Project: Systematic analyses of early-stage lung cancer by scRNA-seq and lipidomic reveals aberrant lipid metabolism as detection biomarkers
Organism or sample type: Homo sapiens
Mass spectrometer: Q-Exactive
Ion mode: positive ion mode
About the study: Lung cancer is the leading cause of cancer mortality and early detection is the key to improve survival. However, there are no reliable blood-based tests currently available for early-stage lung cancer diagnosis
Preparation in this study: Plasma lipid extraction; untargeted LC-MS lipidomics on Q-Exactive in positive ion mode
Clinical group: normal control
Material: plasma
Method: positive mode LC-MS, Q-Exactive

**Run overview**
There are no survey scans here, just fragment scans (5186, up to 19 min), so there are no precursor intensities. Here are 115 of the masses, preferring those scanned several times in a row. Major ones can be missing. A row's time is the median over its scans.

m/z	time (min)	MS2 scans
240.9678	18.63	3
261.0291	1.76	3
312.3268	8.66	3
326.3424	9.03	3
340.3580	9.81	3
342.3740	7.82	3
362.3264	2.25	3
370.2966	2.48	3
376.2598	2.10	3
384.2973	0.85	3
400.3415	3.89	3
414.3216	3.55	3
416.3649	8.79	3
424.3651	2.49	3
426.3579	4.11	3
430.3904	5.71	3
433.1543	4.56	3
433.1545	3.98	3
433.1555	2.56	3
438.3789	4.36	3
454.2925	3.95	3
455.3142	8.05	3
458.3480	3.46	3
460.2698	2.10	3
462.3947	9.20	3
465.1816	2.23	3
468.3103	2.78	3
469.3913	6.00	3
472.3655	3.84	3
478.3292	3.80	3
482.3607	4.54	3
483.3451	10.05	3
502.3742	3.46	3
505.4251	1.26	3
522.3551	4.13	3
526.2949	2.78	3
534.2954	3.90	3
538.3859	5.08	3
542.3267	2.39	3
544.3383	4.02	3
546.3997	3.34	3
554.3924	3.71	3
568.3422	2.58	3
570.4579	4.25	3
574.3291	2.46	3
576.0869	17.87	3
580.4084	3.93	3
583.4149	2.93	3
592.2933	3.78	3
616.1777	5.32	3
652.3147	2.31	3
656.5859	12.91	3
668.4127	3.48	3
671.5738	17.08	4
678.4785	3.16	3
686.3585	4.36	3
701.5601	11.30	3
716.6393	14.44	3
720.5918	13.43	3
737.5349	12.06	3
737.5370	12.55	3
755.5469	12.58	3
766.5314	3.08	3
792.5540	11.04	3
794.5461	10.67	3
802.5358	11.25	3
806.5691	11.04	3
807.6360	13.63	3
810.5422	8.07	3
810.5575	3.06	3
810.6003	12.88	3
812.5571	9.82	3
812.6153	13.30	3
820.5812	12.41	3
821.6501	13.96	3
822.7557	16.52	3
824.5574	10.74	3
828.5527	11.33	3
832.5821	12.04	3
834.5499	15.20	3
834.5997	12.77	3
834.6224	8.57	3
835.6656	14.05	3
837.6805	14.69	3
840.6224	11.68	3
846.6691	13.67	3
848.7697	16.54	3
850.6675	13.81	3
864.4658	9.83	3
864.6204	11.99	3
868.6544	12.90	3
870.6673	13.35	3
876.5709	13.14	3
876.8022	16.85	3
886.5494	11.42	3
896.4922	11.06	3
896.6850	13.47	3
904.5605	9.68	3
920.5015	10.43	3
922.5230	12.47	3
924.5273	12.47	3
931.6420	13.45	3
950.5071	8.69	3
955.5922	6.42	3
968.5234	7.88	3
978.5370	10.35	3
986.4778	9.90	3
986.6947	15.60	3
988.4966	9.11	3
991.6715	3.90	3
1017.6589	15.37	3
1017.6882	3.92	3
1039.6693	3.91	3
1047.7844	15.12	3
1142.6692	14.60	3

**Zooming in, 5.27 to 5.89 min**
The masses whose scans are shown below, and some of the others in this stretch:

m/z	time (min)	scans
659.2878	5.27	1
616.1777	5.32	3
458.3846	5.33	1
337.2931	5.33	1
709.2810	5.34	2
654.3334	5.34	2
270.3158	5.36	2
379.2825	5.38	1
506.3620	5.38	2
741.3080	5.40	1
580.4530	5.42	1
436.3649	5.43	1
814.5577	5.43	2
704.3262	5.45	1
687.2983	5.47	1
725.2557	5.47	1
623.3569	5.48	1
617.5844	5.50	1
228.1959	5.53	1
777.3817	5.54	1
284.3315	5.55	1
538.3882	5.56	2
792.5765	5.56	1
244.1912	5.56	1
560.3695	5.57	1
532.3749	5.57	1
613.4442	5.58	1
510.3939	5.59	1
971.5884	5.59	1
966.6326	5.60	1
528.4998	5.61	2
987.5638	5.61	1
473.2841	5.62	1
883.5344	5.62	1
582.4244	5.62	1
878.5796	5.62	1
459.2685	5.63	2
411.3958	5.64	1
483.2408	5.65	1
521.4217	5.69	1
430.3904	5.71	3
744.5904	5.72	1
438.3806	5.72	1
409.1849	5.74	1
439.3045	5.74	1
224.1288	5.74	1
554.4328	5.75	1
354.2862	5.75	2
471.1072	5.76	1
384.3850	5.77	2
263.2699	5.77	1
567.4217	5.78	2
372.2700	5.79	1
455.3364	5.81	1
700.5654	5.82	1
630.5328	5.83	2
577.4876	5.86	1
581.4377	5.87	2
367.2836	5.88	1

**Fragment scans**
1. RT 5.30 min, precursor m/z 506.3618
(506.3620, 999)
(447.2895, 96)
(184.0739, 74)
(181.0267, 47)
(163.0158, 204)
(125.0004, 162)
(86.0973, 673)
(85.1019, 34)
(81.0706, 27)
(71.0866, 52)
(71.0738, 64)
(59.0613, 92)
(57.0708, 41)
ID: The ion is C26H53NO6P+. Estimated probability 1.00. Likely class: Glycerophospholipids.
Annotated peaks: 506.3620 = precursor | 447.2895 = C23H44O6P+ (loss of C3H9N) | 184.0739 = C5H15NO4P+ | 181.0267 = C5H10O5P+ | 163.0158 = C5H8O4P+ | 125.0004 = C2H6O4P+ | 86.0973 = C5H12N+ | 85.1019 = C6H13+ | 81.0706 = C6H9+ | 71.0866 = C5H11+ | 57.0708 = C4H9+

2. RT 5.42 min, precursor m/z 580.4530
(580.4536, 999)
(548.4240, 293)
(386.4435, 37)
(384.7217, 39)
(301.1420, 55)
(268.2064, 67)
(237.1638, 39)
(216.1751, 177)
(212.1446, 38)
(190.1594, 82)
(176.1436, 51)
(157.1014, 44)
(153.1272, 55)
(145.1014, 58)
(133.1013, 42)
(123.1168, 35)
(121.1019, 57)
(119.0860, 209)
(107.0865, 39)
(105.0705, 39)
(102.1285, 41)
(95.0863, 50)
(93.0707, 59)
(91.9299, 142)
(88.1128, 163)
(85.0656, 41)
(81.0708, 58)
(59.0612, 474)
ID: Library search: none. Formula: undetermined. Fragments with one fitting formula: 121.1019 C9H13+, 119.0860 C9H11+, 107.0865 C8H11+, 105.0705 C8H9+, 102.1285 C6H16N+, 95.0863 C7H11+, 93.0707 C7H9+, 88.1128 C5H14N+, 81.0708 C6H9+, 59.0612 C2H7N2+.

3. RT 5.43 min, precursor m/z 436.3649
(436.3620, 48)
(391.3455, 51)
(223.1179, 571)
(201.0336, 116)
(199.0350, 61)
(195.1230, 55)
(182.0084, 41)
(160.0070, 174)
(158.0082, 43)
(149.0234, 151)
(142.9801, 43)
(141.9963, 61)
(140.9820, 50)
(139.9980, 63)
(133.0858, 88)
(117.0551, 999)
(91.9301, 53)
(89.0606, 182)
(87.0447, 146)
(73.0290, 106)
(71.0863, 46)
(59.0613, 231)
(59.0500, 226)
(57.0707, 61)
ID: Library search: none. Tentative formulas, best first: C23H50NO6+, score 0.58. Under C23H50NO6+: fragment formulas: 391.3455 C22H47O5+, 223.1179 C9H19O6+, 195.1230 C8H19O5+, 117.0551 C5H9O3+, 87.0447 C4H7O2+, 73.0290 C3H5O2+, 71.0863 C5H11+, 59.0500 C3H7O+, 57.0707 C4H9+.

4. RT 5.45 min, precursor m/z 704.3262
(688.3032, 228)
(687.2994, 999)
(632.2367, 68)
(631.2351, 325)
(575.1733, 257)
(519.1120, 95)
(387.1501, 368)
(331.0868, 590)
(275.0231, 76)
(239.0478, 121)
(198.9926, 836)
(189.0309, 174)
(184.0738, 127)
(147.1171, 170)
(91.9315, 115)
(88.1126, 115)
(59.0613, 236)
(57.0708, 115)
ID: Level 4: C38H44F2N5O6+.
Annotated peaks: 687.2994 = C38H41F2N4O6+ (loss of NH3) | 631.2351 = C34H33F2N4O6+ (loss of C4H11N) | 575.1733 = C30H25F2N4O6+ (loss of C8H19N) | 519.1120 = C26H17F2N4O6+ (loss of C12H27N) | 147.1171 = C11H15+ | 88.1126 = C5H14N+ | 59.0613 = C2H7N2+ | 57.0708 = C4H9+

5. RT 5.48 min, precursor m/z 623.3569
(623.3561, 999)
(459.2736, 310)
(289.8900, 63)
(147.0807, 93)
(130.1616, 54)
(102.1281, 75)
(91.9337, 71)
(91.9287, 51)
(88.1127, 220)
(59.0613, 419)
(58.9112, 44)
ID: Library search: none. Formula: undetermined. Fragments with one fitting formula: 102.1281 C6H16N+, 88.1127 C5H14N+, 59.0613 C2H7N2+.

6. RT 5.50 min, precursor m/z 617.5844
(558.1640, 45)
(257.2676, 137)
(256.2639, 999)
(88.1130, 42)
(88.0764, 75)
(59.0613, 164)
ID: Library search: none. Tentative formulas, best first: C36H77N2O5+, score 0.18. Fragments with one fitting formula: 88.0764 C4H10NO+, 59.0613 C2H7N2+.

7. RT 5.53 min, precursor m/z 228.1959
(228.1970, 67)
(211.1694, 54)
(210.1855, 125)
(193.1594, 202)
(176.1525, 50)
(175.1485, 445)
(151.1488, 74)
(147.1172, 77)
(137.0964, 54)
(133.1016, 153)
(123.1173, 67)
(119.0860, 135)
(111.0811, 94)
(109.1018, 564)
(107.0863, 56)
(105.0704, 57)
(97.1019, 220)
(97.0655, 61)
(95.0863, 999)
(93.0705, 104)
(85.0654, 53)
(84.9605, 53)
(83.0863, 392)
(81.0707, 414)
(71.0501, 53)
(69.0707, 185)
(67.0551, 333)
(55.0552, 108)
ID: The ion is C13H26NO2+. Estimated probability 1.00.
Annotated peaks: 228.1970 = precursor | 211.1694 = C13H23O2+ (loss of NH3) | 210.1855 = C13H24NO+ (loss of H2O) | 193.1594 = C13H21O+ (loss of H2O + NH3) | 175.1485 = C13H19+ (loss of 2 H2O + NH3) | 151.1488 = C11H19+ (loss of C2H7NO2) | 147.1172 = C11H15+ | 133.1016 = C10H13+ | 123.1173 = C9H15+ (loss of C4H11NO2) | 119.0860 = C9H11+ | 111.0811 = C7H11O+ (loss of C6H15NO) | 109.1018 = C8H13+ (loss of C5H13NO2) | 107.0863 = C8H11+ | 105.0704 = C8H9+ | 97.1019 = C7H13+ (loss of C6H13NO2) | 97.0655 = C6H9O+ (loss of C7H17NO) | 95.0863 = C7H11+ (loss of C6H15NO2) | 93.0705 = C7H9+ | 85.0654 = C5H9O+ (loss of C8H17NO) | 83.0863 = C6H11+ (loss of C7H15NO2) | 81.0707 = C6H9+ (loss of C7H17NO2) | 71.0501 = C4H7O+ (loss of C9H19NO) | 69.0707 = C5H9+ (loss of C8H17NO2) | 67.0551 = C5H7+ (loss of C8H19NO2) | 55.0552 = C4H7+ (loss of C9H19NO2)

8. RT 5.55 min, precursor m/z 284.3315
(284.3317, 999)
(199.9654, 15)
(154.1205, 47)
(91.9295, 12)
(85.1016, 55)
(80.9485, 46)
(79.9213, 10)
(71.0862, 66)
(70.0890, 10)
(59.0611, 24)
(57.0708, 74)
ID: The ion is C19H42N+. Estimated probability 1.00.
Annotated peaks: 284.3317 = precursor | 85.1016 = C6H13+ (loss of C13H29N) | 71.0862 = C5H11+ | 57.0708 = C4H9+

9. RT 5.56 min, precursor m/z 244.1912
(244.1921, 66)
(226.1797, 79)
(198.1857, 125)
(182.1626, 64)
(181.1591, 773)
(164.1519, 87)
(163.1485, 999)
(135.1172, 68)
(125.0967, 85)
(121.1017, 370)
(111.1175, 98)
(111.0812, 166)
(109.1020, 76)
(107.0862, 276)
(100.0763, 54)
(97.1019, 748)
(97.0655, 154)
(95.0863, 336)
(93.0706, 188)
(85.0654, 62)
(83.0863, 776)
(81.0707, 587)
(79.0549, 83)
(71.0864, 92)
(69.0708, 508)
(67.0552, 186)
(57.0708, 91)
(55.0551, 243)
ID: Ion C13H26NO3+, likely [M+H]+ of C13H25NO3; structure open. Estimated probability 0.92. Likely class: Fatty Acyls.
Annotated peaks: 244.1921 = precursor | 226.1797 = C13H24NO2+ (loss of H2O) | 198.1857 = C12H24NO+ (loss of CH2O2) | 181.1591 = C12H21O+ (loss of CH5NO2) | 163.1485 = C12H19+ | 135.1172 = C10H15+ | 125.0967 = C8H13O+ (loss of C5H13NO2) | 121.1017 = C9H13+ | 111.1175 = C8H15+ (loss of C5H11NO3) | 111.0812 = C7H11O+ (loss of C6H15NO2) | 109.1020 = C8H13+ (loss of C5H13NO3) | 107.0862 = C8H11+ | 100.0763 = C5H10NO+ (loss of C8H16O2) | 97.1019 = C7H13+ (loss of C6H13NO3) | 97.0655 = C6H9O+ (loss of C7H17NO2) | 95.0863 = C7H11+ (loss of C6H15NO3) | 93.0706 = C7H9+ | 85.0654 = C5H9O+ (loss of C8H17NO2) | 83.0863 = C6H11+ (loss of C7H15NO3) | 81.0707 = C6H9+ (loss of C7H17NO3) | 79.0549 = C6H7+ | 71.0864 = C5H11+ (loss of C8H15NO3) | 69.0708 = C5H9+ (loss of C8H17NO3) | 67.0552 = C5H7+ (loss of C8H19NO3) | 57.0708 = C4H9+ (loss of C9H17NO3) | 55.0551 = C4H7+ (loss of C9H19NO3)
Chance of each structure for C13H25NO3 [M+H]+: 0.13 13-amino-13-oxotridecanoic acid, NC(=O)CCCCCCCCCCCC(=O)O (in silico) | 0.87 other

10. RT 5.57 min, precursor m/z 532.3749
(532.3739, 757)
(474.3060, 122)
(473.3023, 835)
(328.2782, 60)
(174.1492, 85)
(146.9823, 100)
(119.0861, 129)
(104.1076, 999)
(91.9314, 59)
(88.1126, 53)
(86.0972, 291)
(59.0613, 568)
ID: Ion C26H56NNaO6P+, likely [M+Na]+ of C26H56NO6P; structure open. Estimated probability 0.99.
Annotated peaks: 532.3739 = precursor | 473.3023 = C23H47NaO6P+ (loss of C3H9N) | 174.1492 = C9H20NO2+ | 146.9823 = C2H5NaO4P+ | 119.0861 = C9H11+ | 104.1076 = C5H14NO+ | 88.1126 = C5H14N+ | 86.0972 = C5H12N+

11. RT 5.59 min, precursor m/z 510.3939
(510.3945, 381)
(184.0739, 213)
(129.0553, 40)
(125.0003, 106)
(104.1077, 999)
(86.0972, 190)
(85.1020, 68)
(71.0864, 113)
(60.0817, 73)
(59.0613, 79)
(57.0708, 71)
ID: Appears at about the same time as scan 10, and the two masses fit one molecule, C26H56NO6P, as [M+Na]+ there and [M+H]+ here. Lipid LPC O-18:0 (C26H56NO6P, [M+H]+), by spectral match.
Annotated peaks: 510.3945 = precursor | 184.0739 = C5H15NO4P+ | 125.0003 = C2H6O4P+ | 104.1077 = C5H14NO+ | 86.0972 = C5H12N+ | 85.1020 = C6H13+ | 71.0864 = C5H11+ | 60.0817 = C3H10N+ | 57.0708 = C4H9+

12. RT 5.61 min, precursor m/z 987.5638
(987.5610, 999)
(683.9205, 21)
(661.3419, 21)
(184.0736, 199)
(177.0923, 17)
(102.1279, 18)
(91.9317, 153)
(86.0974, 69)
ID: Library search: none. Formula: undetermined. Fragments with one fitting formula: 102.1279 C6H16N+, 86.0974 C5H12N+.

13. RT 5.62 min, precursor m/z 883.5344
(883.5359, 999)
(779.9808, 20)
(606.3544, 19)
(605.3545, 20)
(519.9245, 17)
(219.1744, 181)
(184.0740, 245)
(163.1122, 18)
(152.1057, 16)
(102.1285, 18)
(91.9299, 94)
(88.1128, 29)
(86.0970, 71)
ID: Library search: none. Formula: undetermined. Fragments with one fitting formula: 102.1285 C6H16N+, 88.1128 C5H14N+, 86.0970 C5H12N+.

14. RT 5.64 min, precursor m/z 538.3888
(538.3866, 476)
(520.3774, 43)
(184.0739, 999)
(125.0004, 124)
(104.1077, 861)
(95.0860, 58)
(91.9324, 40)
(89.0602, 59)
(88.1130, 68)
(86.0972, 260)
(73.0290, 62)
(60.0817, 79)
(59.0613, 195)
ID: [M+H]+ of LPC 19:0, C27H56NO7P (rule-based lipid annotation). Branching and the place of the chain on the backbone are not determined.
Annotated peaks: 538.3866 = precursor | 520.3774 = C27H55NO6P+ (loss of H2O) | 184.0739 = C5H15NO4P+ | 125.0004 = C2H6O4P+ | 104.1077 = C5H14NO+ | 95.0860 = C7H11+ | 88.1130 = C5H14N+ | 86.0972 = C5H12N+ | 73.0290 = C3H5O2+ | 60.0817 = C3H10N+

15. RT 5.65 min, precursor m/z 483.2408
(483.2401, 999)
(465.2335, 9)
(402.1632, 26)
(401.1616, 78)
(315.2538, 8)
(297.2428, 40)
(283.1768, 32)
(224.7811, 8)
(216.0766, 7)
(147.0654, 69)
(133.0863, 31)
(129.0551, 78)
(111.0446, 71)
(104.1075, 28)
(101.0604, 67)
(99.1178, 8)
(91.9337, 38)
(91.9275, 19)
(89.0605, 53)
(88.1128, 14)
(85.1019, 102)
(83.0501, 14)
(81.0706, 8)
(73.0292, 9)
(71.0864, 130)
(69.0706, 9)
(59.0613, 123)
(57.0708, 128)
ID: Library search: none. Formula: undetermined. Fragments with one fitting formula: 104.1075 C5H14NO+, 99.1178 C7H15+, 89.0605 C4H9O2+, 88.1128 C5H14N+, 85.1019 C6H13+, 81.0706 C6H9+, 73.0292 C3H5O2+, 71.0864 C5H11+, 69.0706 C5H9+, 59.0613 C2H7N2+, 57.0708 C4H9+. Commonly read as 104.1075 (choline), 89.0605 (polyethylene glycol unit), though other structures fit.

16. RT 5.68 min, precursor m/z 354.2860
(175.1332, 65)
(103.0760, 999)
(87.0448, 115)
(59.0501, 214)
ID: Ion C17H40NO6+, likely [M+NH4]+ of C17H36O6; structure open. Estimated probability 0.95.
Annotated peaks: 175.1332 = C9H19O3+ | 103.0760 = C5H11O2+ | 87.0448 = C4H7O2+ | 59.0501 = C3H7O+
Chance of each structure for C17H36O6 [M+NH4]+: 0.42 CCCCOCCOCCOCOCCOCCOCCCC | 0.58 other

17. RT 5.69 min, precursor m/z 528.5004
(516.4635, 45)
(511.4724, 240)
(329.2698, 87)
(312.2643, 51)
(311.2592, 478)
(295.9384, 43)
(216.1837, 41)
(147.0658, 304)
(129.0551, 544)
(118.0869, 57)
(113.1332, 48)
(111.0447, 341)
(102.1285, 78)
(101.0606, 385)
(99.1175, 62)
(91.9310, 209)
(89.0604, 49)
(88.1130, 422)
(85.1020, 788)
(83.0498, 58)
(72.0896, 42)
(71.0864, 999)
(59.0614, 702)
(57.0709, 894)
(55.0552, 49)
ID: The ion is C32H66NO4+. Estimated probability 0.95.
Annotated peaks: 511.4724 = C32H63O4+ (loss of NH3) | 329.2698 = C19H37O4+ (loss of C13H29N) | 147.0658 = C6H11O4+ | 129.0551 = C6H9O3+ | 113.1332 = C8H17+ | 111.0447 = C6H7O2+ | 101.0606 = C5H9O2+ | 99.1175 = C7H15+ | 85.1020 = C6H13+ | 83.0498 = C5H7O+ | 71.0864 = C5H11+ | 57.0709 = C4H9+ | 55.0552 = C4H7+

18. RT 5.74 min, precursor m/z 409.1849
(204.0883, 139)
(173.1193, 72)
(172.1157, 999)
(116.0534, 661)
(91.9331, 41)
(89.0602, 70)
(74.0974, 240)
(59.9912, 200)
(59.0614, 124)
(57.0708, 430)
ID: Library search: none. Formula: undetermined. Fragments with one fitting formula: 89.0602 C4H9O2+, 74.0974 C4H12N+, 59.0614 C2H7N2+, 57.0708 C4H9+.

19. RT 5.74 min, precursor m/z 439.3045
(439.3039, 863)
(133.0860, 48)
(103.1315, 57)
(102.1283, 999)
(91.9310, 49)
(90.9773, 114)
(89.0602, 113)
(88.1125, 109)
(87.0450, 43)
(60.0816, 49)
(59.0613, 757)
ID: Best ion formula, uncertain: C23H44NaO6+. This ion alone may not settle the call. Some main peaks are unassigned, so the spectrum may be mixed.

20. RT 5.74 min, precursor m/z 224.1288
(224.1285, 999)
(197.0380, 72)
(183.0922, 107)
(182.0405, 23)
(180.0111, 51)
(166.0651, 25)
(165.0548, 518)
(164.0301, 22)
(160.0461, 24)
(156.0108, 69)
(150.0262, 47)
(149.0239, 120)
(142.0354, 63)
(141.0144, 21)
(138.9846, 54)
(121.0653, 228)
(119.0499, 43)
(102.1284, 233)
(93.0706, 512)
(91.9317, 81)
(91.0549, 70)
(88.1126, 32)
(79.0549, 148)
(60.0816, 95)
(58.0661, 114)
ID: The ion is C12H18NO3+. Estimated probability 1.00.
Annotated peaks: 224.1285 = precursor | 165.0548 = C9H9O3+ (loss of C3H9N) | 121.0653 = C8H9O+ (loss of C4H9NO2) | 119.0499 = C8H7O+ (loss of C4H11NO2) | 93.0706 = C7H9+ (loss of C5H9NO3) | 91.0549 = C7H7+ (loss of C5H11NO3) | 88.1126 = C5H14N+ (loss of C7H4O3) | 79.0549 = C6H7+ (loss of C6H11NO3) | 60.0816 = C3H10N+ (loss of C9H8O3) | 58.0661 = C3H8N+ (loss of C9H10O3)

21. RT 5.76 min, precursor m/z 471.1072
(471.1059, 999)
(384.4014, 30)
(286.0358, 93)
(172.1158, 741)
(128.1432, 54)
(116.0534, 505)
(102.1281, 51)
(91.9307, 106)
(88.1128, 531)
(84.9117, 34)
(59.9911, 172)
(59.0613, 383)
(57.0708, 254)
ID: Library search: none. Tentative formulas, best first: C19H23N2O10S+, score 0.31. Fragments with one fitting formula: 128.1432 C8H18N+, 102.1281 C6H16N+, 88.1128 C5H14N+, 59.0613 C2H7N2+, 57.0708 C4H9+.

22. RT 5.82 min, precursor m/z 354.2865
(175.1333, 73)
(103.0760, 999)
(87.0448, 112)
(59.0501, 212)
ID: Ion C17H40NO6+, likely [M+NH4]+ of C17H36O6; structure open. Estimated probability 0.95. Likely class: Organooxygen compounds.
Annotated peaks: 175.1333 = C9H19O3+ | 103.0760 = C5H11O2+ | 87.0448 = C4H7O2+ | 59.0501 = C3H7O+
Chance of each structure for C17H36O6 [M+NH4]+: 0.42 CCCCOCCOCCOCOCCOCCOCCCC | 0.58 other

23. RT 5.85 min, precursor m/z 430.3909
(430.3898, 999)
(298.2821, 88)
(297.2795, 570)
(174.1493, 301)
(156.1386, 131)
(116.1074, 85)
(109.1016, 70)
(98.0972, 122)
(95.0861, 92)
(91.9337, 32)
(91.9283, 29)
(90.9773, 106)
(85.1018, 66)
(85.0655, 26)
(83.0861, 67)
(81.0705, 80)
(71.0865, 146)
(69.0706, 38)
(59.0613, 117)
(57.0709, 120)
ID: Ion C25H52NO4+, likely [M+H]+ of C25H51NO4; structure open. Estimated probability 0.95.
Annotated peaks: 430.3898 = precursor | 297.2795 = C19H37O2+ (loss of C6H15NO2) | 174.1493 = C9H20NO2+ | 156.1386 = C9H18NO+ | 116.1074 = C6H14NO+ | 109.1016 = C8H13+ | 98.0972 = C6H12N+ | 95.0861 = C7H11+ | 85.1018 = C6H13+ | 85.0655 = C5H9O+ | 83.0861 = C6H11+ | 81.0705 = C6H9+ | 71.0865 = C5H11+ | 69.0706 = C5H9+ | 57.0709 = C4H9+
Chance of each structure for C25H51NO4 [M+H]+: 0.19 CCCCCCCCCCCCCCCC(=O)OC(C)CN(CC(C)O)CC(C)O (in silico) | 0.81 other

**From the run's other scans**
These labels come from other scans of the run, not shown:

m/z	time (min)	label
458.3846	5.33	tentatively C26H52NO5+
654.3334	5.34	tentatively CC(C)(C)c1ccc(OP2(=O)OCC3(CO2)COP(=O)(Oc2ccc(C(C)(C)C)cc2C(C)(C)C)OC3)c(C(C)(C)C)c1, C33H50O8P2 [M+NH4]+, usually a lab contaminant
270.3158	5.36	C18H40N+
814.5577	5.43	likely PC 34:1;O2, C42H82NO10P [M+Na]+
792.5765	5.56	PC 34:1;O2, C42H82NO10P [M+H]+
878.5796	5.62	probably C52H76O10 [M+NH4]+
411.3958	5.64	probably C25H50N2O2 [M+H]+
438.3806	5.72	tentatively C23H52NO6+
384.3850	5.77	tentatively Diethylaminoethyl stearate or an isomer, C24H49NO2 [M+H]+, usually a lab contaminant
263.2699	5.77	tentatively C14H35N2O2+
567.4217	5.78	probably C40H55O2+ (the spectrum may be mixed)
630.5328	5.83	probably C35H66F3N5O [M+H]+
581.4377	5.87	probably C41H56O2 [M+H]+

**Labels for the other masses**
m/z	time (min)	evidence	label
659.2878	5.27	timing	probably [M+Na]+ of the molecule that gives 654.3334 (C33H50O8P2), usually a lab contaminant
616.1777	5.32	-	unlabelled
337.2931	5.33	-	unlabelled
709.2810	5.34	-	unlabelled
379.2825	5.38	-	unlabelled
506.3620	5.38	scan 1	C26H53NO6P+
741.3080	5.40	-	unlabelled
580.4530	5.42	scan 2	unlabelled
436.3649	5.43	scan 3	unlabelled
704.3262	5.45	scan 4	C38H44F2N5O6+
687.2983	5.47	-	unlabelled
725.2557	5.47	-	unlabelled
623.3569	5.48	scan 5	unlabelled
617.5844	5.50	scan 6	unlabelled
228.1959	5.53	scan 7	C13H26NO2+
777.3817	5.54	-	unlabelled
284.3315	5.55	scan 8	C19H42N+
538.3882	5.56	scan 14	LPC 19:0, C27H56NO7P [M+H]+
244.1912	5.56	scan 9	probably C13H25NO3 [M+H]+
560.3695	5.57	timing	probably [M+Na]+ of the molecule that gives 538.3882 (LPC 19:0)
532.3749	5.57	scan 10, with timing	probably [M+Na]+ of the molecule that gives 510.3939 (putatively LPC O-18:0)
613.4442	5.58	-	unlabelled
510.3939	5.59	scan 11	putatively LPC O-18:0, C26H56NO6P [M+H]+
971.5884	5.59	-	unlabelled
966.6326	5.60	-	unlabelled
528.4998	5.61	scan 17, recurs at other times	C32H66NO4+ (perhaps background, or a peak's tail)
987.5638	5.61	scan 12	unlabelled
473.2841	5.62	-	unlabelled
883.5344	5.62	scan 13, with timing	probably [M+Na]+ of the molecule that gives 878.5796 (C52H76O10)
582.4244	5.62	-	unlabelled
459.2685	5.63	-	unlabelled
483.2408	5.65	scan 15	unlabelled
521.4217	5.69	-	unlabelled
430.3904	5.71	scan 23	probably C25H51NO4 [M+H]+
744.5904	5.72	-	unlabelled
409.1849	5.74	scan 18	unlabelled
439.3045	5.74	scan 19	tentatively C23H44NaO6+ (the spectrum may be mixed)
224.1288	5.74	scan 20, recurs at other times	C12H18NO3+ (perhaps background, or a peak's tail)
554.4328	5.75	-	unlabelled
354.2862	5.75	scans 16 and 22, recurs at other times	probably C17H36O6 [M+NH4]+ (perhaps background, or a peak's tail)
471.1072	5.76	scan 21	unlabelled
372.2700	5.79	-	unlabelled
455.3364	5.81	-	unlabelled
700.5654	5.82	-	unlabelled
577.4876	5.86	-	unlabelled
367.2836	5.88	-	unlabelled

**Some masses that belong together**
- At 5.34 min, 2 masses probably come from one molecule, tentatively CC(C)(C)c1ccc(OP2(=O)OCC3(CO2)COP(=O)(Oc2ccc(C(C)(C)C)cc2C(C)(C)C)OC3)c(C(C)(C)C)c1 (C33H50O8P2), usually a lab contaminant: 654.3334 [M+NH4]+ and 659.2878 [M+Na]+.
- At 5.56 min, 2 masses probably come from one molecule, LPC 19:0 (C27H56NO7P): 538.3882 [M+H]+ and 560.3695 [M+Na]+.
- At 5.59 min, 2 masses probably come from one molecule, putatively LPC O-18:0 (C26H56NO6P): 510.3939 [M+H]+ and 532.3749 [M+Na]+.
- At 5.62 min, 2 masses probably come from one molecule, C52H76O10: 878.5796 [M+NH4]+ and 883.5344 [M+Na]+.